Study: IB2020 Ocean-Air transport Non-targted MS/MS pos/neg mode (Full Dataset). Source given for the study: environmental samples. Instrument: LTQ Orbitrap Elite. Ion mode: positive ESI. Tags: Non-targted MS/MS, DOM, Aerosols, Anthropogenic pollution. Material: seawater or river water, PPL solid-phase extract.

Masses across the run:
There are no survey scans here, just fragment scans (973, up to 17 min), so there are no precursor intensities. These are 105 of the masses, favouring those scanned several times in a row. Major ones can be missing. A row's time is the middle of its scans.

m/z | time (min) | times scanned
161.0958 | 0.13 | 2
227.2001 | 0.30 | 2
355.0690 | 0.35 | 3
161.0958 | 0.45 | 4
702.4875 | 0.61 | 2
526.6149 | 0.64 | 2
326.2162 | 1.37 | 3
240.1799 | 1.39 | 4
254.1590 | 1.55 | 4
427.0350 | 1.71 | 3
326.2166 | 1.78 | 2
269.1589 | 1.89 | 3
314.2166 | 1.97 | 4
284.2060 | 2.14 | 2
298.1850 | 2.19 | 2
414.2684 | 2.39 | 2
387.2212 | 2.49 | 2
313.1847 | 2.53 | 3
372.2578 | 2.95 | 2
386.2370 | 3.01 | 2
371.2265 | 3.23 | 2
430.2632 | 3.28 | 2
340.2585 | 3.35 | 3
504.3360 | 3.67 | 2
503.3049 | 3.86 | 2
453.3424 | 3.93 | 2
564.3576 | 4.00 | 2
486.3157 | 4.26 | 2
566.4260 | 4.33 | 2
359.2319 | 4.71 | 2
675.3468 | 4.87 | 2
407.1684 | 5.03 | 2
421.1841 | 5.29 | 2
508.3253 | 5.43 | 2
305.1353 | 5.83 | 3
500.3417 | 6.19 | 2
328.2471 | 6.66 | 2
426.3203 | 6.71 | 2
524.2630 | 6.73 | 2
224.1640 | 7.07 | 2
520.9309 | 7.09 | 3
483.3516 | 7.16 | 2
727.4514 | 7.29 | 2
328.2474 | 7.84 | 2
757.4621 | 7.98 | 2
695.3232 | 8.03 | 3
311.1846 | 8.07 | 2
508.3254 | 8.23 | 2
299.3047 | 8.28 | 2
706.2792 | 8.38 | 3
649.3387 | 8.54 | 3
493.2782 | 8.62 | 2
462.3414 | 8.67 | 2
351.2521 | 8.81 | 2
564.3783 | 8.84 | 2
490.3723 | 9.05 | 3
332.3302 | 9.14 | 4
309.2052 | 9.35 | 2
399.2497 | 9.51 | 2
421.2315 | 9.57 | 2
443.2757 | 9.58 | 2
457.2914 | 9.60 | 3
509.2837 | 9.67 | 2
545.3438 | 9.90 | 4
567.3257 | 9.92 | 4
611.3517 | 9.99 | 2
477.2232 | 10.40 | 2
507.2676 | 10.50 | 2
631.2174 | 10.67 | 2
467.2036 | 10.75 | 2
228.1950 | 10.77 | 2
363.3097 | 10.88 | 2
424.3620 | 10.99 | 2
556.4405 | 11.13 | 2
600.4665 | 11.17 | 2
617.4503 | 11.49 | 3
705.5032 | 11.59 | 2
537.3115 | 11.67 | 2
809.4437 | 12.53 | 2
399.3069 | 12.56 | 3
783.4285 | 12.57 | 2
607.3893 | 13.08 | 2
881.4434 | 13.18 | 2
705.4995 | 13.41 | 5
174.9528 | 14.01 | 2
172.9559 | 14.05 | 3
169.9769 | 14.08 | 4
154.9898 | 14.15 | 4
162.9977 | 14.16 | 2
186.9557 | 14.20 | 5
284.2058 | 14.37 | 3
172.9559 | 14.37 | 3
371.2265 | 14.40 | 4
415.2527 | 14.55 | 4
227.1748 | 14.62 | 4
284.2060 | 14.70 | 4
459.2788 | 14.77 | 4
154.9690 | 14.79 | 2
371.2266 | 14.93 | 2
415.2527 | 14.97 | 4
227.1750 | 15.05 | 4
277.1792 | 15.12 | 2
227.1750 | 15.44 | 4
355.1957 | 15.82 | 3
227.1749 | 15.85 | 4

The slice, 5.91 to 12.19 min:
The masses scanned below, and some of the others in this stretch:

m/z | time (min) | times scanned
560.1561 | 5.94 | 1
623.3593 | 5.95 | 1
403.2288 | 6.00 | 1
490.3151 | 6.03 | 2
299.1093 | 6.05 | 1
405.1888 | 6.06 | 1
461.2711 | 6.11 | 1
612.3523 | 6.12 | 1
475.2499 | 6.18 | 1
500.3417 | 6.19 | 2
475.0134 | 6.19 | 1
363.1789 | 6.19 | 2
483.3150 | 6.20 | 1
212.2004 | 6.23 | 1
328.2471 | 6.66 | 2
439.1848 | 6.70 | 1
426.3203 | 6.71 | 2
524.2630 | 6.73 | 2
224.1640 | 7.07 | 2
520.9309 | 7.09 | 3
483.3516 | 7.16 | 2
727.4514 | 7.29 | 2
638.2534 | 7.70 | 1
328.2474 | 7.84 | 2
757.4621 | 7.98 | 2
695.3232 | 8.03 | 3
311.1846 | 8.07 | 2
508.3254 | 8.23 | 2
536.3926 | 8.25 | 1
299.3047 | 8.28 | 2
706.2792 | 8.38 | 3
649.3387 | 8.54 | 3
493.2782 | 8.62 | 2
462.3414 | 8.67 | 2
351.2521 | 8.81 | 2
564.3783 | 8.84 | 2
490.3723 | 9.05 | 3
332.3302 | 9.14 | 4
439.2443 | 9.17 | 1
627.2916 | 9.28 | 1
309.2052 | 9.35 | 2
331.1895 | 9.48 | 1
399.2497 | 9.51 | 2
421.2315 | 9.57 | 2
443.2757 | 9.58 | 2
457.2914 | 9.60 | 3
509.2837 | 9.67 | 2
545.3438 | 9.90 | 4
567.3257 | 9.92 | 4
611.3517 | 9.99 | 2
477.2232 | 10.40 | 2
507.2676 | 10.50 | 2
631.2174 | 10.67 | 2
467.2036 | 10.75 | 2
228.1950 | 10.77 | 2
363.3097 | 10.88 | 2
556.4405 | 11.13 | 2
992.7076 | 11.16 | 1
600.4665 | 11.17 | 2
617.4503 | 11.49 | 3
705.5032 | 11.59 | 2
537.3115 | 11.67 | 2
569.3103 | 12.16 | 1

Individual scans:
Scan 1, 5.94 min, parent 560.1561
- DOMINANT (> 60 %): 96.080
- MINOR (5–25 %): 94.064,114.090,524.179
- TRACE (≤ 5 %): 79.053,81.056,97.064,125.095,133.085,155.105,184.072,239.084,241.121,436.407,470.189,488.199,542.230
By mass alone: 114.090 C6H12NO+, 96.080 C6H10N+, 94.064 C6H8N+. Ranked ion formulas (unconfirmed): C27H30NO10S+, score 0.12. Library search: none.

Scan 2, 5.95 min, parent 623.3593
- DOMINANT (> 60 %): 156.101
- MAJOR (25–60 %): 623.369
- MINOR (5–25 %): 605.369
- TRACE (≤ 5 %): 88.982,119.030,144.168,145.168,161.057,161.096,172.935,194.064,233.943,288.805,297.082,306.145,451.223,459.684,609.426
The ion is C28H56NaO13+. This ion alone may not settle the call. Much of the strong signal is not assigned to this ion.

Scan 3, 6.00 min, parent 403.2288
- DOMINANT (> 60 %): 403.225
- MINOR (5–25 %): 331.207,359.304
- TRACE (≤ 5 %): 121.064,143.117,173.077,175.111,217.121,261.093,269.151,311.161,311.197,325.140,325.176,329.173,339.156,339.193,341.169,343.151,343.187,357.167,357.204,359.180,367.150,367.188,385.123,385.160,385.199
By mass alone: 143.117 C7H15N2O+, 121.064 C8H9O+. No formula scored well. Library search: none.

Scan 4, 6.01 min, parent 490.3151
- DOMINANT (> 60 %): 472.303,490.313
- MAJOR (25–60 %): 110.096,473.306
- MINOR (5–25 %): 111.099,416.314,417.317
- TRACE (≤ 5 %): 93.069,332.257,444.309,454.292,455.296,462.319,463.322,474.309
Tentative composition C28H44NO6+. Estimated probability 0.62.
Peak formulas, by exact mass:
- 110.096 C7H12N+
- 416.314 C26H42NO3+
- 472.303 C28H42NO5+
- 490.313 C28H44NO6+ (precursor)
Candidates for C28H43NO6 [M+H]+, with the chance of each:
- Borrelidin, CC1CC(C)CC(C)C(O)C(C#N)=CC=CCC(C2CCCC2C(=O)O)OC(=O)CC(O)C(C)C1 0.18
- none of these 0.82

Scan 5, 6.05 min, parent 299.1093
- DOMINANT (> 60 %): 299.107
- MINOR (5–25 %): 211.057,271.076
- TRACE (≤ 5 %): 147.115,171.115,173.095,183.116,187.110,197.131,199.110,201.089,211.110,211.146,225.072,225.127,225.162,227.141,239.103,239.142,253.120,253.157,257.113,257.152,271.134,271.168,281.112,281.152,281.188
Likely calcium adduct ion: CaC12H23N2O2S+. Estimated probability 0.62.

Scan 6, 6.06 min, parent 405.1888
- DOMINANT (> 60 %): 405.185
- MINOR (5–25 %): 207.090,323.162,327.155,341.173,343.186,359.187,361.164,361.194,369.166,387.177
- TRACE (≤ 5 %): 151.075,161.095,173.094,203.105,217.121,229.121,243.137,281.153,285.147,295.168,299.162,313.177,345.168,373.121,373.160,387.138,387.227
Losses from the precursor: H2O to 387.177, 2 H2O to 369.166, CH2O2 + H2O to 341.173. By mass alone: 161.095 C11H13O+, 151.075 C9H11O2+. No formula scored well. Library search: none.

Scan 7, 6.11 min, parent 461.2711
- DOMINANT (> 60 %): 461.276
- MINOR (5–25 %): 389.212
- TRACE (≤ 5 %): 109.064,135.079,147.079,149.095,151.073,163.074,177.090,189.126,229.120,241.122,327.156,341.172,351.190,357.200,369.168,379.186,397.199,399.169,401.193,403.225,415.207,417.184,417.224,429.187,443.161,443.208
By mass alone: 149.095 C10H13O+, 135.079 C9H11O+, 109.064 C7H9O+. No formula scored well. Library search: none.

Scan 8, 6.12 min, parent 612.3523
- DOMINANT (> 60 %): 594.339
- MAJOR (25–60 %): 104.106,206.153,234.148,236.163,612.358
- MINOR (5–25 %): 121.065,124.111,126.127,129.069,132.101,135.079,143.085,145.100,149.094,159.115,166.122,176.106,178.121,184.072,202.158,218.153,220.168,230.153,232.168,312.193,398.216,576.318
Losses from the precursor: H2O to 594.339. By mass alone: 166.122 C10H16NO+, 159.115 C12H15+, 145.100 C11H13+, 143.085 C11H11+, 132.101 C6H14NO2+, 129.069 C10H9+, 126.127 C8H16N+, 124.111 C8H14N+, 104.106 C5H14NO+. No formula scored well. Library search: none.

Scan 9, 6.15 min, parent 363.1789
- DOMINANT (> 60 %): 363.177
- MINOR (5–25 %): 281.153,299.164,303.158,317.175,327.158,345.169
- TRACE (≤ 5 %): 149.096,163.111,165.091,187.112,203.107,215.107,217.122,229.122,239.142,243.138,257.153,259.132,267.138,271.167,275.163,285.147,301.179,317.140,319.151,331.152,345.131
Ion C20H27O6+, likely [M+H]+ of C20H26O6; structure open.

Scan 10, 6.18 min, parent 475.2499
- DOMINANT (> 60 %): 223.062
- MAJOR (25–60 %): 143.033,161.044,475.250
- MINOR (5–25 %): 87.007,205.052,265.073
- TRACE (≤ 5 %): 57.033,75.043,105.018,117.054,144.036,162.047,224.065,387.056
By mass alone: 161.044 C6H9O5+, 143.033 C6H7O4+, 87.007 C3H3O3+. Ranked ion formulas (unconfirmed): C27H39O5S+, score 0.38. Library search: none.

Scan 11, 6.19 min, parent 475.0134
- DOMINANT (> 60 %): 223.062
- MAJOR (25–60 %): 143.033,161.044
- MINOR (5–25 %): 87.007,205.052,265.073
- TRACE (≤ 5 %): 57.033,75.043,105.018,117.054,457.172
Likely metal adduct ion. Estimated probability 0.73.

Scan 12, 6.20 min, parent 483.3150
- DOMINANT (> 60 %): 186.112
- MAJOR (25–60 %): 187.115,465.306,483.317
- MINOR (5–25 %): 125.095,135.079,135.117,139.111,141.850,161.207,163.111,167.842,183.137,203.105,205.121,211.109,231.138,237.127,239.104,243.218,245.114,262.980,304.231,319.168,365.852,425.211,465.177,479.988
The ion is C23H47O10+. This ion alone may not settle the call.

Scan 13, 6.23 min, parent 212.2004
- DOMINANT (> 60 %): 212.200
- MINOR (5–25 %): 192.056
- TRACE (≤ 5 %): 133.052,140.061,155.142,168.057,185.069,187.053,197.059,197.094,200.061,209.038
Tentative composition C13H26NO+. May be an in-source fragment.

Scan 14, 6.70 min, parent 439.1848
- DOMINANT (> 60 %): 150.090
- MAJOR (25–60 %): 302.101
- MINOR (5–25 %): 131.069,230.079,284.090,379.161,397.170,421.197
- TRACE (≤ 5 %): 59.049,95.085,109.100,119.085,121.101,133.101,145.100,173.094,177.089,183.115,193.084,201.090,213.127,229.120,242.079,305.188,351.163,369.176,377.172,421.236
Tentative composition C24H27N2O6+. Estimated probability 0.75.
Peak formulas, by exact mass:
- 95.085 C7H11+
- 131.069 C6H11O3+
- 150.090 C9H12NO+
- 173.094 C12H13O+
- 229.120 C15H17O2+
- 230.079 C13H12NO3+
- 242.079 C14H12NO3+
- 284.090 C16H14NO4+
- 302.101 C16H16NO5+
- 379.161 C22H23N2O4+

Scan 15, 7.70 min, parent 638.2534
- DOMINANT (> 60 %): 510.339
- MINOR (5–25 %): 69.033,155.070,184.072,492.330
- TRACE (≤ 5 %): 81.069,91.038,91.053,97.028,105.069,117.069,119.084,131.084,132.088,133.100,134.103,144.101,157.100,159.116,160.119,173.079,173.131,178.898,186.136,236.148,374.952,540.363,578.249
By mass alone: 155.070 C8H11O3+, 69.033 C4H5O+. No formula scored well. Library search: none.

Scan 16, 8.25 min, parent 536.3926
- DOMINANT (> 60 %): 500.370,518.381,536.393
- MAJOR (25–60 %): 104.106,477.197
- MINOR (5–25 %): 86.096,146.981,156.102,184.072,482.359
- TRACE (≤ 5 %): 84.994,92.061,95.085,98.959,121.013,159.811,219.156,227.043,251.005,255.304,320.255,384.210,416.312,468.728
Tentative composition C31H54NO6+. This spectrum alone may not be enough to confirm it. Estimated probability 0.62.
Peak formulas, by exact mass:
- 86.096 C5H12N+
- 104.106 C5H14NO+
- 156.102 C8H14NO2+
- 482.359 C31H48NO3+
- 500.370 C31H50NO4+
- 518.381 C31H52NO5+
- 536.393 C31H54NO6+ (precursor)

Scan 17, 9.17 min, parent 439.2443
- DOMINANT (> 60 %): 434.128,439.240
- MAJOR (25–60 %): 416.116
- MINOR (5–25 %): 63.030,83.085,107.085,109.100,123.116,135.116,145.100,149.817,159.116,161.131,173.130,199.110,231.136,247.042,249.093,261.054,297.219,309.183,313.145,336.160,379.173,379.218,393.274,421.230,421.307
Tentative composition C25H36NaO5+.

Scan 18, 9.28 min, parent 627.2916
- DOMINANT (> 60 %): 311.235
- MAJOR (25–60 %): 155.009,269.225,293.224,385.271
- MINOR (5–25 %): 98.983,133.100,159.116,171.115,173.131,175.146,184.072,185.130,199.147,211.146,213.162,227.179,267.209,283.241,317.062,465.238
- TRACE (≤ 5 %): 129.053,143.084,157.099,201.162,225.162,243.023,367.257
Losses from the precursor: C6H10O5 to 465.238. By mass alone: 173.131 C13H17+, 171.115 C13H15+, 159.116 C12H15+. No formula scored well. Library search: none.

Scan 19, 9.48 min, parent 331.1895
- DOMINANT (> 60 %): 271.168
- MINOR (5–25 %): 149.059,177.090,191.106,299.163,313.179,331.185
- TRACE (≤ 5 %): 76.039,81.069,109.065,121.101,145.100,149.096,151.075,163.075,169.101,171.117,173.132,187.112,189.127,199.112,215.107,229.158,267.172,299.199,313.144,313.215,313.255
Ion C20H27O4+, likely [M+H]+ of C20H26O4; structure open. Estimated probability 0.80.
Peak formulas, by exact mass:
- 149.059 C9H9O2+
- 177.090 C11H13O2+
- 191.106 C12H15O2+
- 271.168 C18H23O2+
- 331.185 C20H27O4+ (precursor)

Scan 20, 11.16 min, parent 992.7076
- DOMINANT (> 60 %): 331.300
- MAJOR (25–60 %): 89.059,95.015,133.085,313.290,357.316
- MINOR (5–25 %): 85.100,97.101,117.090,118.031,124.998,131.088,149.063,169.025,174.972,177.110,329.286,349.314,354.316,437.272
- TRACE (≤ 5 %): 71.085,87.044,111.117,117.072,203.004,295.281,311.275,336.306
By mass alone: 133.085 C6H13O3+, 117.090 C6H13O2+, 97.101 C7H13+, 89.059 C4H9O2+, 85.100 C6H13+. No formula scored well. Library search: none.

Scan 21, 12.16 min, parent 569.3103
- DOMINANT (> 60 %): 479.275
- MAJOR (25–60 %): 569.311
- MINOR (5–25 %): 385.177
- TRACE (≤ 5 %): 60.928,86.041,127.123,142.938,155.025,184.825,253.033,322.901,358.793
Ranked ion formulas (unconfirmed): C34H41N4O4+, score 0.12. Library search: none.

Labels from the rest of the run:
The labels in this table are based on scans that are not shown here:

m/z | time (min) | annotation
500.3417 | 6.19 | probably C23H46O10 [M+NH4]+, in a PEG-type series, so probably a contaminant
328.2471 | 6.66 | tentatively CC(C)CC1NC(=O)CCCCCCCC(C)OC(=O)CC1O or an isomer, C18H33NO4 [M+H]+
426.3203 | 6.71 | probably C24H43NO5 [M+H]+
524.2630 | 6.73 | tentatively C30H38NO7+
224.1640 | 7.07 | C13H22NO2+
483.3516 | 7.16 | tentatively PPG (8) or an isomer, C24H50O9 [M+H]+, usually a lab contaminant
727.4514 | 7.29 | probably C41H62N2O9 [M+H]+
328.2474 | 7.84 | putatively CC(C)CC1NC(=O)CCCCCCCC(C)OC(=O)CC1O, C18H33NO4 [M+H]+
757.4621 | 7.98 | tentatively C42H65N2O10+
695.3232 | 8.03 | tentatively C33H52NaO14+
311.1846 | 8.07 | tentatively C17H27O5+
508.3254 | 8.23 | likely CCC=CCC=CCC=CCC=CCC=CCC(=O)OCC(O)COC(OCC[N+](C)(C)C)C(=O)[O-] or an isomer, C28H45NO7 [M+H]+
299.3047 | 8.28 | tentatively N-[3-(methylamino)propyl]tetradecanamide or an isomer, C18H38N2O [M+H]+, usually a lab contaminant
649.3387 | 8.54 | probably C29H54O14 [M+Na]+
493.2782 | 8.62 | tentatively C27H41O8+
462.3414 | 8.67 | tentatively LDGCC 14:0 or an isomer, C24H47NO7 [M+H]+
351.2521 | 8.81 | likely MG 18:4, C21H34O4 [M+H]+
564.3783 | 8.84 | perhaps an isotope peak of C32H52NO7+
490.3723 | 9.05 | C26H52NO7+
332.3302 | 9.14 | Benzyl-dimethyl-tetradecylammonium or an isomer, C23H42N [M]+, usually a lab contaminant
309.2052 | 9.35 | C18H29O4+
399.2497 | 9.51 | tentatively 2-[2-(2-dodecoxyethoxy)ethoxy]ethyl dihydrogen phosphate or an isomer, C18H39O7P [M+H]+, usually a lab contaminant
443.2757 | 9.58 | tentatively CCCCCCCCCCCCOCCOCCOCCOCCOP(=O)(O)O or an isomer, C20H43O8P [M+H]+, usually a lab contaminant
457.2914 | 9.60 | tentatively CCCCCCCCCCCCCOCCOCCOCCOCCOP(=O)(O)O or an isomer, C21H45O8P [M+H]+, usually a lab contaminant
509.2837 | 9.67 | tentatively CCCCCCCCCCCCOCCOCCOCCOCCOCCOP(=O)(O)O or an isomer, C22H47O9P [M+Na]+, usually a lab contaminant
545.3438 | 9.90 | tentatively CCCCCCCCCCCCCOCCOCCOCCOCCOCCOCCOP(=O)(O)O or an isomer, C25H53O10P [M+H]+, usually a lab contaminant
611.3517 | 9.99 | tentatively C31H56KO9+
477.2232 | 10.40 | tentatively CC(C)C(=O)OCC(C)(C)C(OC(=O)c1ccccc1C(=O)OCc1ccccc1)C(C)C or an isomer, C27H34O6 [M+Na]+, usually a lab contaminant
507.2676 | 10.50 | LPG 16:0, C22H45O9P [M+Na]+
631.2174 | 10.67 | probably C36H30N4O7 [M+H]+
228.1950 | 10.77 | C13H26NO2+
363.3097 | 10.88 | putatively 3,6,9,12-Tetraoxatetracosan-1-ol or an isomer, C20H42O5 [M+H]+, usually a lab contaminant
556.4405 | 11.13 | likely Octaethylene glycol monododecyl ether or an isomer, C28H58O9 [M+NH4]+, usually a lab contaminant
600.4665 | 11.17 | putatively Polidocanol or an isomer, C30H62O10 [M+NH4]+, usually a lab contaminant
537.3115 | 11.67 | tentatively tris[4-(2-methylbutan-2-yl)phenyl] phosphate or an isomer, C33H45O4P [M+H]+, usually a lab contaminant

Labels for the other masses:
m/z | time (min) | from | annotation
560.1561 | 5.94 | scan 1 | unknown
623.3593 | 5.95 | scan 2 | probably C28H56NaO13+ (the spectrum may be mixed)
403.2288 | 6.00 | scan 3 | unknown
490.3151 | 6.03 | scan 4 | tentatively C28H44NO6+
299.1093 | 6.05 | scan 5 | probably a calcium adduct ion
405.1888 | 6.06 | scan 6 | unknown
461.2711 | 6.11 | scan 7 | unknown
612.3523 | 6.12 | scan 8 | unknown
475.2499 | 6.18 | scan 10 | unknown
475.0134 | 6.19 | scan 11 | probably a metal adduct ion
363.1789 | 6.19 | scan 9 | probably C20H26O6 [M+H]+
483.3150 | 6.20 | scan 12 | probably C23H47O10+
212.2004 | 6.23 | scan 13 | tentatively C13H26NO+
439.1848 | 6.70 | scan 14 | tentatively C24H27N2O6+
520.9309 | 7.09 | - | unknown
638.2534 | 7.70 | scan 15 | unknown
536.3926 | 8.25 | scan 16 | tentatively C31H54NO6+
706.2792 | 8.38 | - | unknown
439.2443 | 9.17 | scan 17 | tentatively C25H36NaO5+
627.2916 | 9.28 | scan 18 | unknown
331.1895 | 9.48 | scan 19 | probably C20H26O4 [M+H]+
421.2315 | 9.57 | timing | probably [M+Na]+ of the molecule that gives 399.2497 (C18H39O7P), usually a lab contaminant
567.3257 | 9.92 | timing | probably [M+Na]+ of the molecule that gives 545.3438 (tentatively CCCCCCCCCCCCCOCCOCCOCCOCCOCCOCCOP(=O)(O)O or an isomer), usually a lab contaminant
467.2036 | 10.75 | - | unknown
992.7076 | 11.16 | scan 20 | unknown
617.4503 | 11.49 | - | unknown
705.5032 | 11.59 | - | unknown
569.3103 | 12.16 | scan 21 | unknown

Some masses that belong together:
- At 9.51 min, 2 masses probably come from one molecule, tentatively 2-[2-(2-dodecoxyethoxy)ethoxy]ethyl dihydrogen phosphate or an isomer (C18H39O7P), usually a lab contaminant: 399.2497 [M+H]+ and 421.2315 [M+Na]+.
- At 9.90 min, 2 masses probably come from one molecule, tentatively CCCCCCCCCCCCCOCCOCCOCCOCCOCCOCCOP(=O)(O)O or an isomer (C25H53O10P), usually a lab contaminant: 545.3438 [M+H]+ and 567.3257 [M+Na]+.